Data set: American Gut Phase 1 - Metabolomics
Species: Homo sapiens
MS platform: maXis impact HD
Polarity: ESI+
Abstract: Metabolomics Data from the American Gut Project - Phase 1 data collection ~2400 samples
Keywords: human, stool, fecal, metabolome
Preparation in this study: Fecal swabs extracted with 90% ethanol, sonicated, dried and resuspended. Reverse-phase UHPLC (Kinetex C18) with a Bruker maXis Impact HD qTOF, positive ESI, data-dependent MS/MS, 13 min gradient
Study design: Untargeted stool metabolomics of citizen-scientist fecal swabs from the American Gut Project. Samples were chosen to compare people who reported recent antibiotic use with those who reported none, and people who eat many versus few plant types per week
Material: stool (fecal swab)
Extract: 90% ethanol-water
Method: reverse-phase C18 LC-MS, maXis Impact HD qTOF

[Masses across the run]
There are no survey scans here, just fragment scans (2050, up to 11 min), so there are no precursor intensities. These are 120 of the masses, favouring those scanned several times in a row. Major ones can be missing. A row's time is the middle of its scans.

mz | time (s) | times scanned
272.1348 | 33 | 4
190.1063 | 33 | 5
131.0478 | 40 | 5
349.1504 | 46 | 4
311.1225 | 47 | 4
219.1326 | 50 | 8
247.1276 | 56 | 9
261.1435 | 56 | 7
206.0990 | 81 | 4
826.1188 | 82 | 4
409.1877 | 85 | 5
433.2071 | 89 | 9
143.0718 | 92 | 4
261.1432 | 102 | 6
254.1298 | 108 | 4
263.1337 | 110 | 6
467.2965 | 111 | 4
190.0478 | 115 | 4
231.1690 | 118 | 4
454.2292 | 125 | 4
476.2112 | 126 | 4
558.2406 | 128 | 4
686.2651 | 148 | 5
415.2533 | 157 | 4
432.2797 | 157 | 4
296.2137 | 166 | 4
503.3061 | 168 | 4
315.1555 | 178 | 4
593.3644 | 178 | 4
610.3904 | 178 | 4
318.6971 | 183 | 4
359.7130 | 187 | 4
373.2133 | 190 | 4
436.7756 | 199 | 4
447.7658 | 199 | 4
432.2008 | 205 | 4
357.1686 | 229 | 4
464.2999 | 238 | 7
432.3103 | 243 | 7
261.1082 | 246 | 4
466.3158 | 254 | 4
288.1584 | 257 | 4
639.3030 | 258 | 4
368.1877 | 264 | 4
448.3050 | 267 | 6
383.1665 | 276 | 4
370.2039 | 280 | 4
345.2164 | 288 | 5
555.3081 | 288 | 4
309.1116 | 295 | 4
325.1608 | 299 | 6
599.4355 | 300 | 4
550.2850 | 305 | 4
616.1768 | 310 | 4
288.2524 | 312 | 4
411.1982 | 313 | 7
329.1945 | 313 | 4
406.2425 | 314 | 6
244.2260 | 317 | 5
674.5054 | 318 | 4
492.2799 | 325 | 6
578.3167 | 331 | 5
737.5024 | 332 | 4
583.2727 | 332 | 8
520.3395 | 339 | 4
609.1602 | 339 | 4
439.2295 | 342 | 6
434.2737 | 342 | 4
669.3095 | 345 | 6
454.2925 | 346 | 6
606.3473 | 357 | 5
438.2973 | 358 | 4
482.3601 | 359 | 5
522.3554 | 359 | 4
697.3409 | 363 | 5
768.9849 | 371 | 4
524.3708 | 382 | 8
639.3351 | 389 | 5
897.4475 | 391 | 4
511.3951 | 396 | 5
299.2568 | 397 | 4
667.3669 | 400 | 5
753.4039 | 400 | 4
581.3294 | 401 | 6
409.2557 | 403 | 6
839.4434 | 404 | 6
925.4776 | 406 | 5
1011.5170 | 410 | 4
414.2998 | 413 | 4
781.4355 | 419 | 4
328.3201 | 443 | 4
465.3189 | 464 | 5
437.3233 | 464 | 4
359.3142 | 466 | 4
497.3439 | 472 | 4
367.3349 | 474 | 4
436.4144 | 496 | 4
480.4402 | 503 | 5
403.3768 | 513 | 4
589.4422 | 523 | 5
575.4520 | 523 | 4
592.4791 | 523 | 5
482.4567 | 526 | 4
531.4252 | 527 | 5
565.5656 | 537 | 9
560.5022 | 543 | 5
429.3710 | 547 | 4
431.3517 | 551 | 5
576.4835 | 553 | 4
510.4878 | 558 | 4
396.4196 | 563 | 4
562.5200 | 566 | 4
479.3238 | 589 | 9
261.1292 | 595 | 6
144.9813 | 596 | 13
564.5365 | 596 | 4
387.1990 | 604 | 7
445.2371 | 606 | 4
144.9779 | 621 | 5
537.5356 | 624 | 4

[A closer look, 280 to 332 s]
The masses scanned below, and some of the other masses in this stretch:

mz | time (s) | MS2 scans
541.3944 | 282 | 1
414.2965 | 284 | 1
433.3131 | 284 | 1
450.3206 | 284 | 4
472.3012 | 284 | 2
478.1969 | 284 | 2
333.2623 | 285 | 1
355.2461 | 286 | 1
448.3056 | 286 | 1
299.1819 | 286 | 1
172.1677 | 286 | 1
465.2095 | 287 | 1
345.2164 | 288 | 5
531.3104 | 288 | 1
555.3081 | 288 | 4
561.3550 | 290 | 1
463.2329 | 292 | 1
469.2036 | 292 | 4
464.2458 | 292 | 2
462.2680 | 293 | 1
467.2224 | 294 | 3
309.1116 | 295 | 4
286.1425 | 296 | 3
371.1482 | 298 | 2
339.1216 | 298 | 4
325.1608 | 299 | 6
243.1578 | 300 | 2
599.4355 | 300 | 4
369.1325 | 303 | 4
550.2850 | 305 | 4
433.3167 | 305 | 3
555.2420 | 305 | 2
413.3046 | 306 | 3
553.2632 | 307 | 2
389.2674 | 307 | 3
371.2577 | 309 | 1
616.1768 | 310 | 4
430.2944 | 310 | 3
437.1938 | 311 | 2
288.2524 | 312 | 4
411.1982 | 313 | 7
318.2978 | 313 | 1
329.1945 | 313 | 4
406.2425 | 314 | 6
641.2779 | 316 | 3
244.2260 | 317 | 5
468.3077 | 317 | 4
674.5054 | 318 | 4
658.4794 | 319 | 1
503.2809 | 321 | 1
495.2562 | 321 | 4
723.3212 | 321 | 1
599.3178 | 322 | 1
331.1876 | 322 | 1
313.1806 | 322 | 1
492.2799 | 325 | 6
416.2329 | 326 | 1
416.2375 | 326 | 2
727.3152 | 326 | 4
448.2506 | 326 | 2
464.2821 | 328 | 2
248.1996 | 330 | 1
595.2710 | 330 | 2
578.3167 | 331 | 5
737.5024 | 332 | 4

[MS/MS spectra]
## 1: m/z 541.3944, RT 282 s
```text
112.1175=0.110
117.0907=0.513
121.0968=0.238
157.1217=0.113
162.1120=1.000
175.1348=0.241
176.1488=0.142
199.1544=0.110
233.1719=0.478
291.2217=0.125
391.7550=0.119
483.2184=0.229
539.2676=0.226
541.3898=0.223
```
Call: The ion is C27H57O10+. A better scan would help confirm this. Some main peaks are unassigned, so the spectrum may be mixed.

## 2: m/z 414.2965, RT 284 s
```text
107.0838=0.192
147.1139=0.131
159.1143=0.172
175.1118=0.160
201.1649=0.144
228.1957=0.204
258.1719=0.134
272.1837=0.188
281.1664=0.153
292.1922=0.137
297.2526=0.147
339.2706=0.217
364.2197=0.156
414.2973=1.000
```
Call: The ion is C26H40NO3+. A better scan would help confirm this.

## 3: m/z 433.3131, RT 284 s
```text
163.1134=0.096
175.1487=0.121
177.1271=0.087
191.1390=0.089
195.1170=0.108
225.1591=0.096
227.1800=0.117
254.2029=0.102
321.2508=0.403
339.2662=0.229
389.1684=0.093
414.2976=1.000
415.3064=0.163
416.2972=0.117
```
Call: Best ion formula, uncertain: C23H45O7+. May be an in-source fragment.

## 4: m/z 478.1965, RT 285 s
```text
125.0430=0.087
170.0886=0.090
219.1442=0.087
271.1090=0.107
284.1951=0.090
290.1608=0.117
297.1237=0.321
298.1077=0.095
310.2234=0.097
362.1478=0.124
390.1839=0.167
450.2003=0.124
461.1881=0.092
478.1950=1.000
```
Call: Best ion formula, uncertain: C26H28N3O6+. A better scan would help confirm this.

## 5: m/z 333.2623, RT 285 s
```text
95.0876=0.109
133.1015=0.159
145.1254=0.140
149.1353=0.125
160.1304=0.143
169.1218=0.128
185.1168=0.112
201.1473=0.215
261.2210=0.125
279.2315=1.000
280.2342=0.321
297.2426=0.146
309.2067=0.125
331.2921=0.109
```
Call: Best ion formula, uncertain: C18H37O5+.

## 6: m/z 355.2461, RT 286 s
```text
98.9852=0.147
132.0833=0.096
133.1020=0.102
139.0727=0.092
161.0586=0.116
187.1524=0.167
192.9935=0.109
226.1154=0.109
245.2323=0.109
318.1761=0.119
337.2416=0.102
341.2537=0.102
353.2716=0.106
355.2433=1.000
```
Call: Best ion formula, uncertain: C18H36NaO5+. Another ion of the same compound would help confirm this.

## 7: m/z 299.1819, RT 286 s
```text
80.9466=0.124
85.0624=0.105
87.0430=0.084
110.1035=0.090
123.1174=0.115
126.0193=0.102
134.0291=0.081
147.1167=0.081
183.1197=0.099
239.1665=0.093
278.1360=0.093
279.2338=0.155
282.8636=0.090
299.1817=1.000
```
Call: Best ion formula, uncertain: C16H27O5+. A better scan would help confirm this.

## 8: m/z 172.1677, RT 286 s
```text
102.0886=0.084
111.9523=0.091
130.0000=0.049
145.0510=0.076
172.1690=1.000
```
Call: The ion is C10H22NO+. A better scan would help confirm this.

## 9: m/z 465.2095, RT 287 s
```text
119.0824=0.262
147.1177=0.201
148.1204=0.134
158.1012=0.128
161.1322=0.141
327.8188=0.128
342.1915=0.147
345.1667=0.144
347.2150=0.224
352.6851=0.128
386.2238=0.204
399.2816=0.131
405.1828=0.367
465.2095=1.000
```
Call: Best ion formula, uncertain: C22H34NaO9+. A better scan would help confirm this.

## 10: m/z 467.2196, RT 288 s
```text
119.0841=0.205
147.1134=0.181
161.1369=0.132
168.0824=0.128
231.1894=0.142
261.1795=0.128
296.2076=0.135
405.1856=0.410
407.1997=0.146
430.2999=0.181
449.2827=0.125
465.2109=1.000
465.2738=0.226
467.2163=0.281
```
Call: Best ion formula, uncertain: C22H36NaO9+. A better scan would help confirm this.

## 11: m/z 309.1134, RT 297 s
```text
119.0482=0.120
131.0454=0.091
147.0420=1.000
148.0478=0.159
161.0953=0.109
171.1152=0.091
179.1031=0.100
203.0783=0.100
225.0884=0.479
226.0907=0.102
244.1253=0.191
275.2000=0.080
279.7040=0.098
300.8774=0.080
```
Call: Likely formula C19H16O4 ([M+H]+, ion C19H17O4+).
Ranked candidates for C19H16O4 [M+H]+: 0.26 Bisdemethoxycurcumin, O=C(C=Cc1ccc(O)cc1)CC(=O)C=Cc1ccc(O)cc1; 0.10 5-hydroxy-1,7-bis(4-hydroxyphenyl)hepta-1,4,6-trien-3-one, O=C(C=Cc1ccc(O)cc1)C=C(O)C=Cc1ccc(O)cc1; 0.64 other
Peak formulas, by exact mass: 119.0482 C8H7O+ (loss of C11H10O3); 147.0420 C9H7O2+ (loss of C10H10O2); 161.0953 C11H13O+ (loss of C8H4O3); 225.0884 C15H13O2+ (loss of C4H4O2)

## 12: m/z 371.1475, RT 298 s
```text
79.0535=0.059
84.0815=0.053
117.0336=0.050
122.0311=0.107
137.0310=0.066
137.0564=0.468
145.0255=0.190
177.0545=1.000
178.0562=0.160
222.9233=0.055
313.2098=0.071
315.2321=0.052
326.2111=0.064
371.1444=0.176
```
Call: Best ion formula, uncertain: C21H23O6+.
Peak formulas, by exact mass: 79.0535 C6H7+; 117.0336 C8H5O+; 177.0545 C10H9O3+ (loss of C11H14O3); 371.1444 C21H23O6+ precursor

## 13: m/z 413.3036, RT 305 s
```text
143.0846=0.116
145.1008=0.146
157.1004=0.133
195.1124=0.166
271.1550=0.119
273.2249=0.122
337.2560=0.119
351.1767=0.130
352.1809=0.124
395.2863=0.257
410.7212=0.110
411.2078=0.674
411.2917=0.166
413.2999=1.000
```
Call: Best ion formula, uncertain: C27H41O3+.

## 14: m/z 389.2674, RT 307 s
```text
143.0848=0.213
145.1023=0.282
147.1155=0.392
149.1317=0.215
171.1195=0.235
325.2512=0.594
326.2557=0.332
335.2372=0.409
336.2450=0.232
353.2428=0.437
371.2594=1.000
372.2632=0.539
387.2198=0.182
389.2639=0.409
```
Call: The ion is C24H37O4+.

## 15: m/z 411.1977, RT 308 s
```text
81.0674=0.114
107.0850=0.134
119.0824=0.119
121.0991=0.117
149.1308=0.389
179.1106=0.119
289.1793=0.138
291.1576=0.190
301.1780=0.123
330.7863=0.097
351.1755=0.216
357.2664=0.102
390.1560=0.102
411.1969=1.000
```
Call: Best ion formula, uncertain: C19H32NaO8+. A better scan would help confirm this.
Peak formulas, by exact mass: 107.0850 C8H11+; 121.0991 C9H13+; 149.1308 C11H17+; 289.1793 C18H25O3+; 291.1576 C17H23O4+; 351.1755 C17H28NaO6+ (loss of C2H4O2); 411.1969 C19H32NaO8+ precursor

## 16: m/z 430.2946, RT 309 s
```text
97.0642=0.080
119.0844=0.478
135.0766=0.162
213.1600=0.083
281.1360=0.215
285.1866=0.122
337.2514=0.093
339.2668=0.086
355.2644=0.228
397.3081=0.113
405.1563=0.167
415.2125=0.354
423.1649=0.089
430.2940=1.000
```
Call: Best ion formula, uncertain: C26H40NO4+. A better scan would help confirm this.

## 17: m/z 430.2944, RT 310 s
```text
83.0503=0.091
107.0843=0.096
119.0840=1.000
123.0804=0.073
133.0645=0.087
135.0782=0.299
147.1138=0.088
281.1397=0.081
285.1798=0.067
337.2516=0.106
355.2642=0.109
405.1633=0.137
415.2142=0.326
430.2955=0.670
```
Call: Best ion formula, uncertain: C26H40NO4+.
Peak formulas, by exact mass: 107.0843 C8H11+; 119.0840 C9H11+; 123.0804 C8H11O+; 133.0645 C9H9O+; 135.0782 C9H11O+; 337.2516 C24H33O+ (loss of C2H7NO3); 430.2955 C26H40NO4+ precursor

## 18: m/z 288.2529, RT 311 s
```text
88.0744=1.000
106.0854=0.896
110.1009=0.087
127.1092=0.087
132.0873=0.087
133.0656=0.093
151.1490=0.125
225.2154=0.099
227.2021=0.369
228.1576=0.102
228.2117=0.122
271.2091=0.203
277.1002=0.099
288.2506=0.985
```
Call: [M+H]+ of C16H33NO3; a weak lead is Lauryl diethanolamide, CCCCCCCCCCCC(=O)N(CCO)CCO or something close to it.
Peak formulas, by exact mass: 88.0744 C4H10NO+; 106.0854 C4H12NO2+ (loss of C12H22O); 288.2506 C16H34NO3+ precursor

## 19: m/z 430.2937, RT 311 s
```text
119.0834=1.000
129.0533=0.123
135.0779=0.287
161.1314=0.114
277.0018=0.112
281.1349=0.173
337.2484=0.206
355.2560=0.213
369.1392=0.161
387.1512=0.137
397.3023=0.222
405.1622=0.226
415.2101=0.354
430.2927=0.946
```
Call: Best ion formula, uncertain: C26H40NO4+.

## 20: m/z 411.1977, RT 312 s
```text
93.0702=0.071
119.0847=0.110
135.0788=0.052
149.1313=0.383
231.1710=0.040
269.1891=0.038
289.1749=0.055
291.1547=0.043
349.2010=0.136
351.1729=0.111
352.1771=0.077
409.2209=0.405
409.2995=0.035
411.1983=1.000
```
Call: Likely formula C19H32O8 ([M+Na]+, ion C19H32NaO8+).
Peak formulas, by exact mass: 93.0702 C7H9+; 119.0847 C9H11+; 135.0788 C9H11O+; 149.1313 C11H17+; 289.1749 C16H26NaO3+ (loss of C3H6O5); 351.1729 C17H28NaO6+ (loss of C2H4O2); 411.1983 C19H32NaO8+ precursor

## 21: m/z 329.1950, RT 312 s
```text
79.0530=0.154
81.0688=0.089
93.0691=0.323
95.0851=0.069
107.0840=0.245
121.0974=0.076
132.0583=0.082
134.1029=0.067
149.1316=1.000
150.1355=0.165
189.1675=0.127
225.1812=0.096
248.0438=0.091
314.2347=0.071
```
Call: Likely formula C17H28O6 ([M+H]+, ion C17H29O6+). A better scan would help confirm this.
Peak formulas, by exact mass: 79.0530 C6H7+; 81.0688 C6H9+; 93.0691 C7H9+; 95.0851 C7H11+; 107.0840 C8H11+; 149.1316 C11H17+ (loss of C6H12O6)

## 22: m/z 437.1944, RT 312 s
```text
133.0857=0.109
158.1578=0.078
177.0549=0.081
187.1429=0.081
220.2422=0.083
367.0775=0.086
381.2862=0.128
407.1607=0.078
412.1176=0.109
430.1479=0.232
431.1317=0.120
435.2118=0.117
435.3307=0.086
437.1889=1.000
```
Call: Best ion formula, uncertain: C24H30NaO6+. A better scan would help confirm this.

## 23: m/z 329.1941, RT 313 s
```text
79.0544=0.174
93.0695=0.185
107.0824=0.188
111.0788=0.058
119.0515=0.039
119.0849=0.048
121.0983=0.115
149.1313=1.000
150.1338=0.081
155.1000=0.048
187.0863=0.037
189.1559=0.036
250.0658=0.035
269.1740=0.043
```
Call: Likely formula C17H28O6 ([M+H]+, ion C17H29O6+). Class: Carboxylic acids and derivatives.
Peak formulas, by exact mass: 79.0544 C6H7+; 93.0695 C7H9+; 111.0788 C7H11O+; 119.0849 C9H11+; 149.1313 C11H17+ (loss of C6H12O6); 269.1740 C15H25O4+ (loss of C2H4O2)

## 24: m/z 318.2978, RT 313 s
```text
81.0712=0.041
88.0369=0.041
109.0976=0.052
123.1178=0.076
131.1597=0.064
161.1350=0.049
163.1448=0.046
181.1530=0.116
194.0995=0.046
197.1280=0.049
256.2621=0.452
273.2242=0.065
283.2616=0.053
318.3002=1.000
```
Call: The ion is C18H40NO3+. A better scan would help confirm this.

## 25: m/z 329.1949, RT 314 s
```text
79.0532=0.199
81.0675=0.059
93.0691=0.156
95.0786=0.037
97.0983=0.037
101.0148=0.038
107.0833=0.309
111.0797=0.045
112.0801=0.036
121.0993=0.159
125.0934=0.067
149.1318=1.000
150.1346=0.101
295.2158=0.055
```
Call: The ion is C17H29O6+. A better scan would help confirm this.
Peak formulas, by exact mass: 79.0532 C6H7+; 93.0691 C7H9+; 111.0797 C7H11O+; 121.0993 C9H13+; 149.1318 C11H17+ (loss of C6H12O6)

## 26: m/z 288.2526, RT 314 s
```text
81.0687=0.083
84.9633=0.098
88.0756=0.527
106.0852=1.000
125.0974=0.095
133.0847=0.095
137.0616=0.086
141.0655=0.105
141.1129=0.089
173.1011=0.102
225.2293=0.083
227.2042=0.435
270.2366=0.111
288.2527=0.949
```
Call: [M+H]+ of C16H33NO3; a weak lead is Lauryl diethanolamide, CCCCCCCCCCCC(=O)N(CCO)CCO or something close to it. A better scan would help confirm this.
Ranked candidates for C16H33NO3 [M+H]+: 0.35 Lauryl diethanolamide, CCCCCCCCCCCC(=O)N(CCO)CCO; 0.65 other
Peak formulas, by exact mass: 81.0687 C6H9+; 88.0756 C4H10NO+; 106.0852 C4H12NO2+ (loss of C12H22O); 288.2527 C16H34NO3+ precursor

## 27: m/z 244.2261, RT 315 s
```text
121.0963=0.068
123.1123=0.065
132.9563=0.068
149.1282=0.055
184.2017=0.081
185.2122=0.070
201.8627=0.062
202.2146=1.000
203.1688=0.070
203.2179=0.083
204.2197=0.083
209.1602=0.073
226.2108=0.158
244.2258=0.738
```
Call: The ion is C14H30NO2+. A better scan would help confirm this.
Peak formulas, by exact mass: 202.2146 C12H28NO+ (loss of C2H2O); 244.2258 C14H30NO2+ precursor

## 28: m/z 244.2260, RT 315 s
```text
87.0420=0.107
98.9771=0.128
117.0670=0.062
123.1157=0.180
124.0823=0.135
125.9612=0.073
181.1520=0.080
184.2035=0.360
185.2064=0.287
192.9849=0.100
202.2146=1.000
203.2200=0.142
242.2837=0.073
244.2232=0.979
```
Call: The ion is C14H30NO2+. A better scan would help confirm this.
Peak formulas, by exact mass: 123.1157 C9H15+; 184.2035 C12H26N+ (loss of C2H4O2); 202.2146 C12H28NO+ (loss of C2H2O); 244.2232 C14H30NO2+ precursor

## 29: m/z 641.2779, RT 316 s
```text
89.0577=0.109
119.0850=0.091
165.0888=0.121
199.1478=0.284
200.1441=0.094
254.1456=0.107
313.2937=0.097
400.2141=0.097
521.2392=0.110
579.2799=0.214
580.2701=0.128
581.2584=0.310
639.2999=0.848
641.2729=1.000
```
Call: Best ion formula, uncertain: C29H46NaO14+. A better scan would help confirm this.

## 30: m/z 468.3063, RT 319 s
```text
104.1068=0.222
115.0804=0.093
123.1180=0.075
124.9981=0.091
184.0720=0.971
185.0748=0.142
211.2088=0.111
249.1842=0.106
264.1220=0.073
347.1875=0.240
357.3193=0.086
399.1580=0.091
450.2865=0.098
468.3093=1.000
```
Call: Level 3: LPC 14:0 | C22H46NO7P | [M+H]+.
Peak formulas, by exact mass: 104.1068 C5H14NO+; 124.9981 C2H6O4P+; 184.0720 C5H15NO4P+; 249.1842 C16H25O2+; 468.3093 C22H47NO7P+ precursor

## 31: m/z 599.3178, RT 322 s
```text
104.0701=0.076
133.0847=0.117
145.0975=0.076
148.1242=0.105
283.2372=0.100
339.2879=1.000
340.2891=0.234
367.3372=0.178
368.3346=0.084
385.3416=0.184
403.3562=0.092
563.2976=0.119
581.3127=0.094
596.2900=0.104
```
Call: Best ion formula, uncertain: C32H48NaO9+.
Peak formulas, by exact mass: 339.2879 C21H39O3+

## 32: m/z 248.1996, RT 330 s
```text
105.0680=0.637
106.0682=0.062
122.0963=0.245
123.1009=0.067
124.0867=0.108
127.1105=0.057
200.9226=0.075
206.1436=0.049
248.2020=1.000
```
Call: Formula candidates: C16H26NO+ 0.81. If right, neutral C16H25NO, [M+H]+. If C16H26NO+: peaks explained: 127.1105 C8H15O+, 122.0963 C8H12N+, 105.0680 C8H9+.

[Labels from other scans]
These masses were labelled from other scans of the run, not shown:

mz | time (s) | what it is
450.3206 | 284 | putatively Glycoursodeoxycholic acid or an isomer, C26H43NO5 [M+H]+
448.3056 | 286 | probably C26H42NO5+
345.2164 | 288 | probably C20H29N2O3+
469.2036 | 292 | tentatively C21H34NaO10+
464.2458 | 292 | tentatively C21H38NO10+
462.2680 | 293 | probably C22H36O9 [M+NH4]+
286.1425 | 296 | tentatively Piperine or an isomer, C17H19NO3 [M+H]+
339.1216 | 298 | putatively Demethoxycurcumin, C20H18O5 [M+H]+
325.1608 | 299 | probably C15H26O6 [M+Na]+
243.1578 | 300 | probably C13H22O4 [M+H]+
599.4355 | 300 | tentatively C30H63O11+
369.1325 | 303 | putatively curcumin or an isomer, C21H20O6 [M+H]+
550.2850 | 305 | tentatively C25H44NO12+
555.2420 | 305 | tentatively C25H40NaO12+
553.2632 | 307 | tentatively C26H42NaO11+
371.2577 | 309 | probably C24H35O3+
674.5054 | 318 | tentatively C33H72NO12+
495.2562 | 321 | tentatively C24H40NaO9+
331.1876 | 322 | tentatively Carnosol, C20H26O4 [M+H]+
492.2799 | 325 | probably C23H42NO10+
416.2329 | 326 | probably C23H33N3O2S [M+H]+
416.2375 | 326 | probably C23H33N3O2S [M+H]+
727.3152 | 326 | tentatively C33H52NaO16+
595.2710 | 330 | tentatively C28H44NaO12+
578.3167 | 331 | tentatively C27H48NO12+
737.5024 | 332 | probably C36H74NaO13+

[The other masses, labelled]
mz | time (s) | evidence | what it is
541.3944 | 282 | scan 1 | probably C27H57O10+ (the spectrum may be mixed)
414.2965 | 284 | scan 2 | probably C26H40NO3+
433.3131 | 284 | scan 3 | tentatively C23H45O7+
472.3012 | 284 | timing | probably [M+Na]+ of the molecule that gives 450.3206 (putatively Glycoursodeoxycholic acid or an isomer)
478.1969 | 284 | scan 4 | tentatively C26H28N3O6+
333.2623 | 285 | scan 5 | tentatively C18H37O5+
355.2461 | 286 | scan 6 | tentatively C18H36NaO5+
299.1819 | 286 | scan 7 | tentatively C16H27O5+
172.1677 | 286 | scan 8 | probably C10H22NO+
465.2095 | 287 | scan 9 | tentatively C22H34NaO9+
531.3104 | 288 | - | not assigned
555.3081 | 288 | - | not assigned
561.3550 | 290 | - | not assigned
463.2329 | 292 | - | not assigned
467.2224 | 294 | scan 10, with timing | probably [M+Na]+ of the molecule that gives 462.2680 (C22H36O9)
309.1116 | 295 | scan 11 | probably C19H16O4 [M+H]+
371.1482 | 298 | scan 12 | tentatively C21H23O6+
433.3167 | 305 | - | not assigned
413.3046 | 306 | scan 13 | tentatively C27H41O3+
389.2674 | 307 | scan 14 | probably C24H37O4+
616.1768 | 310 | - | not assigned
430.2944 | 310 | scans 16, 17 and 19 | tentatively C26H40NO4+
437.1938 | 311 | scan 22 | tentatively C24H30NaO6+
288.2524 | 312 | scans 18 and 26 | tentatively Lauryl diethanolamide or an isomer, C16H33NO3 [M+H]+, usually a lab contaminant
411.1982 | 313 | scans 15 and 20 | probably C19H32O8 [M+Na]+
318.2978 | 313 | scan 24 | probably C18H40NO3+
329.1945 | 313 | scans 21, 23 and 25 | probably C17H28O6 [M+H]+
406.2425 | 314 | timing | probably [M+NH4]+ of the molecule that gives 411.1982 (C19H32O8)
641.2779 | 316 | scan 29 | tentatively C29H46NaO14+
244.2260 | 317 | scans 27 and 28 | probably C14H30NO2+
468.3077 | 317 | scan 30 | LPC 14:0, C22H46NO7P [M+H]+
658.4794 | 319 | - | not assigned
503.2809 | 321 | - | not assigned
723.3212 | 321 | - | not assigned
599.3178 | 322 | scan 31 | tentatively C32H48NaO9+
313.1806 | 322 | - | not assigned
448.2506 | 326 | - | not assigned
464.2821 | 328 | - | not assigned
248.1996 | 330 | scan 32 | not assigned

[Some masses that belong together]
- At 284 s, 2 masses probably come from one molecule, putatively Glycoursodeoxycholic acid or an isomer (C26H43NO5): 450.3206 [M+H]+ and 472.3012 [M+Na]+.
- At 293 s, 2 masses probably come from one molecule, C22H36O9: 462.2680 [M+NH4]+ and 467.2224 [M+Na]+.
- At 313 s, 2 masses probably come from one molecule, C19H32O8: 411.1982 [M+Na]+ and 406.2425 [M+NH4]+.